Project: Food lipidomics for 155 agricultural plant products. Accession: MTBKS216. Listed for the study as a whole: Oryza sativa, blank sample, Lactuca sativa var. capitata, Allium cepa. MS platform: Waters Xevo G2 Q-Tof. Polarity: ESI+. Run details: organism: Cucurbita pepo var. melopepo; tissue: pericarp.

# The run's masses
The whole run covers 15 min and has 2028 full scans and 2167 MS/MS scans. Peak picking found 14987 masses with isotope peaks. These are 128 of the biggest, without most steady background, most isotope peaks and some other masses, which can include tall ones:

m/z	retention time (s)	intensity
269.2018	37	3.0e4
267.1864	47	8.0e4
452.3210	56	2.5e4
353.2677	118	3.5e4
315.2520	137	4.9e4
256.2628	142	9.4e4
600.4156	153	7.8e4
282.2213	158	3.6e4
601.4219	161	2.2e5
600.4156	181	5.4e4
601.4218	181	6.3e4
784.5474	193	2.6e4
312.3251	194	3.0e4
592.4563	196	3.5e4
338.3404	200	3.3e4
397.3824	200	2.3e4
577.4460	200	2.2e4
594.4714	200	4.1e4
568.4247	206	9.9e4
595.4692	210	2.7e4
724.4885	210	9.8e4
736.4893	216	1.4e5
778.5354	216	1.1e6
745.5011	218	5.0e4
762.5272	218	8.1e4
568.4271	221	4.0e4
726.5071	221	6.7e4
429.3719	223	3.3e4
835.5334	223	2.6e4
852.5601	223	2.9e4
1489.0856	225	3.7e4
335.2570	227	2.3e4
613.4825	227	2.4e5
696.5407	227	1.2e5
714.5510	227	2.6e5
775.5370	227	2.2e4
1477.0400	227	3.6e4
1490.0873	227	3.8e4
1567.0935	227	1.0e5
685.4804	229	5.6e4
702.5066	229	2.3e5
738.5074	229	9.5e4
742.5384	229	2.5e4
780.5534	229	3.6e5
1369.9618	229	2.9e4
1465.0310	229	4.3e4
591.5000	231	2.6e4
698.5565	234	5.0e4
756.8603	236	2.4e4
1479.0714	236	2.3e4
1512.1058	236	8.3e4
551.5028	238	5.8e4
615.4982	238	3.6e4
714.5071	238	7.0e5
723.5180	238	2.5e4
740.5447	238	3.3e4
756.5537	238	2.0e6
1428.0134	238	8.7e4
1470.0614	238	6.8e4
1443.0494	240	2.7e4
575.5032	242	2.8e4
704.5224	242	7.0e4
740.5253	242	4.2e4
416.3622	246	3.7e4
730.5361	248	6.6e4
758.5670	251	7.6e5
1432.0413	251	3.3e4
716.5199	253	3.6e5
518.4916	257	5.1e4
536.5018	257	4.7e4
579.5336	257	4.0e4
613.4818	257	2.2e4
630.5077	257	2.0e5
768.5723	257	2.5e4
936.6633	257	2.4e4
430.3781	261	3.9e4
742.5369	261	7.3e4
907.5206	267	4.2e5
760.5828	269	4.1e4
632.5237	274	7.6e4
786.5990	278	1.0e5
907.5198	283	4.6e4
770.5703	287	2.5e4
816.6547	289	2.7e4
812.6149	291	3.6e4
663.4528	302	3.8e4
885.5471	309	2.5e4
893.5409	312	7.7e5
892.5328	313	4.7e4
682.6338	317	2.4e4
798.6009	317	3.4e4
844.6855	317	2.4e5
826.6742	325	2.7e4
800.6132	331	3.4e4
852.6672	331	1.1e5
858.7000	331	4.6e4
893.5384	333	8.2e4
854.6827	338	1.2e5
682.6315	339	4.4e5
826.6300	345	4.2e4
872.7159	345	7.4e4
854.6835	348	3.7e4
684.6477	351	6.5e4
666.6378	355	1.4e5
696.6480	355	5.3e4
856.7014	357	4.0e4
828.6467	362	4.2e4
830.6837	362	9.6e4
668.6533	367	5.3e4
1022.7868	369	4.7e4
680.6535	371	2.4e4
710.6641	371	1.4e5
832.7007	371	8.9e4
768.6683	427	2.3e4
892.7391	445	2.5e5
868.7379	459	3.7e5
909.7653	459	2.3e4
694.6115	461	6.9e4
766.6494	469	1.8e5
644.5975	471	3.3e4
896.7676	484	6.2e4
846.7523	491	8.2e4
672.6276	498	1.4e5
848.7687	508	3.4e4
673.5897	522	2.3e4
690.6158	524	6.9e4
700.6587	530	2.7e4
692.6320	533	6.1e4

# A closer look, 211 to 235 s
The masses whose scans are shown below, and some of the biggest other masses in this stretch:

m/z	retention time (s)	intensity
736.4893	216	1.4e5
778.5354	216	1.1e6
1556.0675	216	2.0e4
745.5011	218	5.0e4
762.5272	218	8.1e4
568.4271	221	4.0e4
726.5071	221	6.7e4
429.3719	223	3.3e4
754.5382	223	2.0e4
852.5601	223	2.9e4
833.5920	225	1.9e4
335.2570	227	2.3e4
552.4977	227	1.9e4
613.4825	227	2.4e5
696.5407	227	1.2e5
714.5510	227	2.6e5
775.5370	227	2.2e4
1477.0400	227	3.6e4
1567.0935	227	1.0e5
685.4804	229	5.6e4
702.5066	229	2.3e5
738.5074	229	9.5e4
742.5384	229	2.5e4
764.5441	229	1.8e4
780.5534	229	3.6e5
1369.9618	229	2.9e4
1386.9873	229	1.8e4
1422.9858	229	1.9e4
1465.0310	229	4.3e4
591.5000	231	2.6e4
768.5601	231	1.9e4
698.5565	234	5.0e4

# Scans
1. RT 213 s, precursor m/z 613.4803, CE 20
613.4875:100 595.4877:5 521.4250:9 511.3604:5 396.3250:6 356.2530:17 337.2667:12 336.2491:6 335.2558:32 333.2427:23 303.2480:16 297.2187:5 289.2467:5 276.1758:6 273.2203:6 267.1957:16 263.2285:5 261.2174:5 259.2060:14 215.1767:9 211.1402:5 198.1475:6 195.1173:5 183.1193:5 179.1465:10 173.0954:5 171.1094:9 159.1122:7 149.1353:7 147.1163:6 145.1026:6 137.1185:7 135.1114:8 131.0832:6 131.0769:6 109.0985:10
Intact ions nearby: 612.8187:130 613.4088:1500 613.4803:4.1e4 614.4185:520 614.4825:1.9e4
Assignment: The ion is C39H65O5+. A better scan would help confirm this.

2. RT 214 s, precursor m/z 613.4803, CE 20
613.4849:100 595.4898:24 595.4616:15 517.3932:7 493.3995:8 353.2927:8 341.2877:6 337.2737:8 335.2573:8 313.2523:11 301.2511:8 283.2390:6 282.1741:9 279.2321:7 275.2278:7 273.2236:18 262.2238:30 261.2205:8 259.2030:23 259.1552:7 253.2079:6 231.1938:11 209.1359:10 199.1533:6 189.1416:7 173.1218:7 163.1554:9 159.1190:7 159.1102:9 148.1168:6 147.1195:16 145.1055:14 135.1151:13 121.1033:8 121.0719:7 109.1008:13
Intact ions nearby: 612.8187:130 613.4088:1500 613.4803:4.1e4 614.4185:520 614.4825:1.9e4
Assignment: The ion is C39H65O5+. A better scan would help confirm this.

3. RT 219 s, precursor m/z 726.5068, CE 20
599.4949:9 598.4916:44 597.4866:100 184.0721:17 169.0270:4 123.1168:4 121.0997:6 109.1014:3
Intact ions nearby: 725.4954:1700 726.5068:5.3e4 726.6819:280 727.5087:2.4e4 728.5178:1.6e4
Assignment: The ion is C40H73NO8P+.

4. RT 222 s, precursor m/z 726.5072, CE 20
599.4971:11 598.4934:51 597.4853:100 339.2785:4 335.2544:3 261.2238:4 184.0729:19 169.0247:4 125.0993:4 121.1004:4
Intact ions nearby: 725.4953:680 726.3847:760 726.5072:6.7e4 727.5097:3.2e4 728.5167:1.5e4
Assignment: The ion is C40H73NO8P+.

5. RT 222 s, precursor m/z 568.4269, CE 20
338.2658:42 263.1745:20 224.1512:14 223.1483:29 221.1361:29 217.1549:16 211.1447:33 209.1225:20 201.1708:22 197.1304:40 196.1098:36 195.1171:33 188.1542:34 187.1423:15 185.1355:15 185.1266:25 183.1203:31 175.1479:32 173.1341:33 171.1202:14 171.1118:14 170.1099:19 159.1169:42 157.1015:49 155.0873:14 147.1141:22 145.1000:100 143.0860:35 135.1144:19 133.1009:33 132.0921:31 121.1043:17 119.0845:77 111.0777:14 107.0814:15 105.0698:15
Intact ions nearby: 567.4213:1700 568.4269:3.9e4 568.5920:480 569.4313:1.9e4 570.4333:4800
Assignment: By mass alone: 143.0860 C11H11+.

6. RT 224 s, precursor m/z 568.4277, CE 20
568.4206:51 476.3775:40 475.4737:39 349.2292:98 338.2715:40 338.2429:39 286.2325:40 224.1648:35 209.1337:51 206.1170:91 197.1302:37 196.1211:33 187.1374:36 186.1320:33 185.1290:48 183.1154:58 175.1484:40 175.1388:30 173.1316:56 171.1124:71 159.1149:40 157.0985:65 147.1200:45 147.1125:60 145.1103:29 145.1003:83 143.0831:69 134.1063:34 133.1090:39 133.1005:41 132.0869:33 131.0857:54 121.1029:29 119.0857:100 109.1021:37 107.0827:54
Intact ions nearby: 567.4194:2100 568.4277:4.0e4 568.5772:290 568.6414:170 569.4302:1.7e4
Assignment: By mass alone: 121.1029 C9H13+, 109.1021 C8H13+.

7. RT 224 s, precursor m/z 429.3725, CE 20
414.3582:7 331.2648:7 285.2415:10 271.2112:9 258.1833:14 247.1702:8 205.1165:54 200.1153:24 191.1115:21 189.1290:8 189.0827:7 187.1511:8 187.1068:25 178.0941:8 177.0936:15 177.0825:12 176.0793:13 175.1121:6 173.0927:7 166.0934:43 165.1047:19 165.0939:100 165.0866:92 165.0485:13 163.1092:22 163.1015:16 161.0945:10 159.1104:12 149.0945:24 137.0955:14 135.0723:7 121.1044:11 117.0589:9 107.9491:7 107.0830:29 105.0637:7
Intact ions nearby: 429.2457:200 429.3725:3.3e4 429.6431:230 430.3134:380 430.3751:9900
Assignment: Ion formula probably C29H49O2+. Some main peaks are unassigned, so the spectrum may be mixed.

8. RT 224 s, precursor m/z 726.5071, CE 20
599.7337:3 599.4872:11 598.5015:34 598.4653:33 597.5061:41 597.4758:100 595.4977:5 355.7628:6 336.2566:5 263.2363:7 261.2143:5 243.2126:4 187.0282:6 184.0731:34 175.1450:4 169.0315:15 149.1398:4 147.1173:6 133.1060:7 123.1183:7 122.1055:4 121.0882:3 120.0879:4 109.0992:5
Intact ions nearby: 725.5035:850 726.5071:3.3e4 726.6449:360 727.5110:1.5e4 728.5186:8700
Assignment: The ion is C40H73NO8P+. A better scan would help confirm this.

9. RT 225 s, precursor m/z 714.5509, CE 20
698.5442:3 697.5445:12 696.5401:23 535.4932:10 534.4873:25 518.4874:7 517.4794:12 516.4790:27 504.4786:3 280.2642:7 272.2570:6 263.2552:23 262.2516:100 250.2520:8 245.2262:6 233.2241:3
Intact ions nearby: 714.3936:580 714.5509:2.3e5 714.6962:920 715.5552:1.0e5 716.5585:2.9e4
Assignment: Tentatively the lipid HexCer 34:2;O3 (C40H75NO9, [M+H]+). Confidence 0.53.
Fragment ions:
245.2262: C18H29+
250.2520: C17H32N+
262.2516: C18H32N+
272.2570: C16H34NO2+
280.2642: C18H34NO+
516.4790: C34H62NO2+ (C6H14O7 lost)
534.4873: C34H64NO3+ (C6H12O6 lost)
696.5401: C40H74NO8+ (H2O lost)

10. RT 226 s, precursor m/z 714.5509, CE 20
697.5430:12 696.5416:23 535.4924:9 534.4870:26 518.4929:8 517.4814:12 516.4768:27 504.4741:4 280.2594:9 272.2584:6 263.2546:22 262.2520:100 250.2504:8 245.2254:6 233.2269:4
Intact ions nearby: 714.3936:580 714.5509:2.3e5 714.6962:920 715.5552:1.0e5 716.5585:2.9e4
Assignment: Tentatively the lipid HexCer 34:2;O3 (C40H75NO9, [M+H]+). Confidence 0.53.
Fragment ions:
245.2254: C18H29+
250.2504: C17H32N+
262.2520: C18H32N+
272.2584: C16H34NO2+
504.4741: C33H62NO2+
516.4768: C34H62NO2+ (C6H14O7 lost)
518.4929: C34H64NO2+ (C6H12O7 lost)
534.4870: C34H64NO3+ (C6H12O6 lost)
696.5416: C40H74NO8+ (H2O lost)

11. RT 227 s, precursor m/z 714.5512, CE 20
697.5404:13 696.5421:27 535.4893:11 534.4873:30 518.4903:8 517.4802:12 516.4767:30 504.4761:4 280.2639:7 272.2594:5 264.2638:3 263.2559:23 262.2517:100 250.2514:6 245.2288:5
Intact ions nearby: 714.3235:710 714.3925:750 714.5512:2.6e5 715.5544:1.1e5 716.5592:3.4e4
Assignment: Tentatively the lipid HexCer 34:2;O3 (C40H75NO9, [M+H]+). Confidence 0.53.
Fragment ions:
245.2288: C18H29+
250.2514: C17H32N+
262.2517: C18H32N+
272.2594: C16H34NO2+
280.2639: C18H34NO+
504.4761: C33H62NO2+
516.4767: C34H62NO2+ (C6H14O7 lost)
518.4903: C34H64NO2+ (C6H12O7 lost)
534.4873: C34H64NO3+ (C6H12O6 lost)
696.5421: C40H74NO8+ (H2O lost)

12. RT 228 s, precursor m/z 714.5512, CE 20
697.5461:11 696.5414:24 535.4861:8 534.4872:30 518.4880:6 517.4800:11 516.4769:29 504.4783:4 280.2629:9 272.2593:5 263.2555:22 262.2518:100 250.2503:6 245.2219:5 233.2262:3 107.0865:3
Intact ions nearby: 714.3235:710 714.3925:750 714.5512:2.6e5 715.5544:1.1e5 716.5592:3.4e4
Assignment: Tentatively the lipid HexCer 34:2;O3 (C40H75NO9, [M+H]+). Confidence 0.60.
Fragment ions:
250.2503: C17H32N+
262.2518: C18H32N+
272.2593: C16H34NO2+
280.2629: C18H34NO+
516.4769: C34H62NO2+ (C6H14O7 lost)
518.4880: C34H64NO2+ (C6H12O7 lost)
534.4872: C34H64NO3+ (C6H12O6 lost)
535.4861: C38H63O+
696.5414: C40H74NO8+ (H2O lost)

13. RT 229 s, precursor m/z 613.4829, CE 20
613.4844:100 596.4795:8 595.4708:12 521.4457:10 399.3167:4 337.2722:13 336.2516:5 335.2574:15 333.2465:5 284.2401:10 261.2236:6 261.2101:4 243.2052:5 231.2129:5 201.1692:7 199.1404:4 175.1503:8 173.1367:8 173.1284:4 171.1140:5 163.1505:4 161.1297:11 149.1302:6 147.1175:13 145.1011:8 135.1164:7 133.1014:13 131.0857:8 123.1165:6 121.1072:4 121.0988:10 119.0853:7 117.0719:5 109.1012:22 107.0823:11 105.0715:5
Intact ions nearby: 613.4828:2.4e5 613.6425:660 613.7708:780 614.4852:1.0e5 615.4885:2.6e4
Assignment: Ion formula probably C39H65O5+.

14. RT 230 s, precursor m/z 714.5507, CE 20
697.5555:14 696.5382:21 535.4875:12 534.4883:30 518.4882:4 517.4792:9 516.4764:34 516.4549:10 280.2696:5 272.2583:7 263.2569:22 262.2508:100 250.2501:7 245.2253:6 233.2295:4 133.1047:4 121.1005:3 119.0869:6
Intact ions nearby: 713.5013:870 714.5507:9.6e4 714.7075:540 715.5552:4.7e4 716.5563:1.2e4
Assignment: Tentatively the lipid HexCer 34:2;O3 (C40H75NO9, [M+H]+). Confidence 0.52.
Fragment ions:
119.0869: C9H11+
245.2253: C18H29+
250.2501: C17H32N+
262.2508: C18H32N+
272.2583: C16H34NO2+
516.4764: C34H62NO2+ (C6H14O7 lost)
518.4882: C34H64NO2+ (C6H12O7 lost)
534.4883: C34H64NO3+ (C6H12O6 lost)
535.4875: C38H63O+
696.5382: C40H74NO8+ (H2O lost)

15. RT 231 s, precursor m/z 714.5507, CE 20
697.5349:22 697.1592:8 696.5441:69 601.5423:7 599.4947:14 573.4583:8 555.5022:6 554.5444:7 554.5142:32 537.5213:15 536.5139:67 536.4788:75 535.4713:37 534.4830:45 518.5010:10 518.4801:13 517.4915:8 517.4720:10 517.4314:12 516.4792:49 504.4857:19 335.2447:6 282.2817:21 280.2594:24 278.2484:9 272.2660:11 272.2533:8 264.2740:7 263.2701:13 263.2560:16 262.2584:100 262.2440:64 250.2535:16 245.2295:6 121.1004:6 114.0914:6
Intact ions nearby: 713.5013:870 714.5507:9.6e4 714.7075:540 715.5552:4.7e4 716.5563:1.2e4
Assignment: Ion formula probably C40H76NO9+. Confidence 0.83. Class: Sphingolipids.
Fragment ions:
114.0914: C6H12NO+
121.1004: C9H13+
250.2535: C17H32N+
278.2484: C18H32NO+
282.2817: C18H36NO+
335.2447: C17H35O6+
516.4792: C34H62NO2+ (C6H14O7 lost)
517.4720: C38H61+
518.4801: C30H64NO5+ (C10H12O4 lost)
534.4830: C34H64NO3+ (C6H12O6 lost)
535.4713: C34H63O4+ (C6H13NO5 lost)
536.4788: C37H62NO+
536.5139: C38H66N+
537.5213: C35H69O3+ (C5H7NO6 lost)
554.5142: C34H68NO4+ (C6H8O5 lost)
555.5022: C34H67O5+ (C6H9NO4 lost)
599.4947: C35H67O7+ (C5H9NO2 lost)
601.5423: C36H73O6+ (C4H3NO3 lost)
696.5441: C40H74NO8+ (H2O lost)

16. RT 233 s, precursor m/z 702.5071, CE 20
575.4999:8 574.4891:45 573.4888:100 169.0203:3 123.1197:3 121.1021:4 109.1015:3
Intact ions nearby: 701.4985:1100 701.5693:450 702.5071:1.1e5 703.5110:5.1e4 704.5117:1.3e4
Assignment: [M+NH4]+ of C38H69O8P; probably CCC=CCC=CCC=CCCCCCCCC(=O)OC(COC(=O)CCCCCCCCCCCCCCC)COP(=O)(O)OC or a near isomer. Confidence 0.78.
Fragment ions:
121.1021: C9H13+
573.4888: C37H65O4+

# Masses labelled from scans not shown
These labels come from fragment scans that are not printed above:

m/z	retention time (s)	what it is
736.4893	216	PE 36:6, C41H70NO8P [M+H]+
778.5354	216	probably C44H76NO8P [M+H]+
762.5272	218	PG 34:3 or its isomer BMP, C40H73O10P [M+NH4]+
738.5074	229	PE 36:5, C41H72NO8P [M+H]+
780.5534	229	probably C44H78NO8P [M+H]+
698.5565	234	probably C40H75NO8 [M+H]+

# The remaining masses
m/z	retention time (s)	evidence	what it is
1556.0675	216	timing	probably [2M+H]+ of the molecule that gives 778.5354 (C44H76NO8P)
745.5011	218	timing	probably [M+H]+ of the molecule that gives 762.5272 (PG 34:3 or its isomer BMP)
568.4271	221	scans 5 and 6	unknown
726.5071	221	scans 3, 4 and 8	probably C40H73NO8P+
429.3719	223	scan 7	tentatively C29H49O2+ (the spectrum may be mixed)
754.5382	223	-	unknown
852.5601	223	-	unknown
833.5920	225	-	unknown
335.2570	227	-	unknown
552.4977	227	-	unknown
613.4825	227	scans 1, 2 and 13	probably C39H65O5+
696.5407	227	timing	probably [M+H-H2O]+ of the molecule that gives 714.5510 (tentatively HexCer 34:2;O3)
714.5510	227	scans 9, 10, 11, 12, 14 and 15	tentatively HexCer 34:2;O3, C40H75NO9 [M+H]+
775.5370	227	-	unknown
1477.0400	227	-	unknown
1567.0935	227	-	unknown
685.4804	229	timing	probably [M+H]+ of the molecule that gives 702.5066 (C38H69O8P)
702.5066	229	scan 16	likely CCC=CCC=CCC=CCCCCCCCC(=O)OC(COC(=O)CCCCCCCCCCCCCCC)COP(=O)(O)OC or an isomer, C38H69O8P [M+NH4]+
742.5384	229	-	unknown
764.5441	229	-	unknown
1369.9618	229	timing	probably [2M+H]+ of the molecule that gives 702.5066 (C38H69O8P)
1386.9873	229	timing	probably [2M+NH4]+ of the molecule that gives 702.5066 (C38H69O8P)
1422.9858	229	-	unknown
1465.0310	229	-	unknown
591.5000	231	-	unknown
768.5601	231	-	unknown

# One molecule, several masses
- At 216 s, 2 masses probably come from one molecule, C44H76NO8P: 778.5354 [M+H]+ and 1556.0675 [2M+H]+.
- At 218 s, 2 masses probably come from one molecule, PG 34:3 or its isomer BMP (C40H73O10P): 762.5272 [M+NH4]+ and 745.5011 [M+H]+.
- At 227 s, 2 masses probably come from one molecule, tentatively HexCer 34:2;O3 (C40H75NO9): 714.5510 [M+H]+ and 696.5407 [M+H-H2O]+.
- At 229 s, 4 masses probably come from one molecule, likely CCC=CCC=CCC=CCCCCCCCC(=O)OC(COC(=O)CCCCCCCCCCCCCCC)COP(=O)(O)OC or an isomer (C38H69O8P): 702.5066 [M+NH4]+, 685.4804 [M+H]+, 1369.9618 [2M+H]+ and 1386.9873 [2M+NH4]+.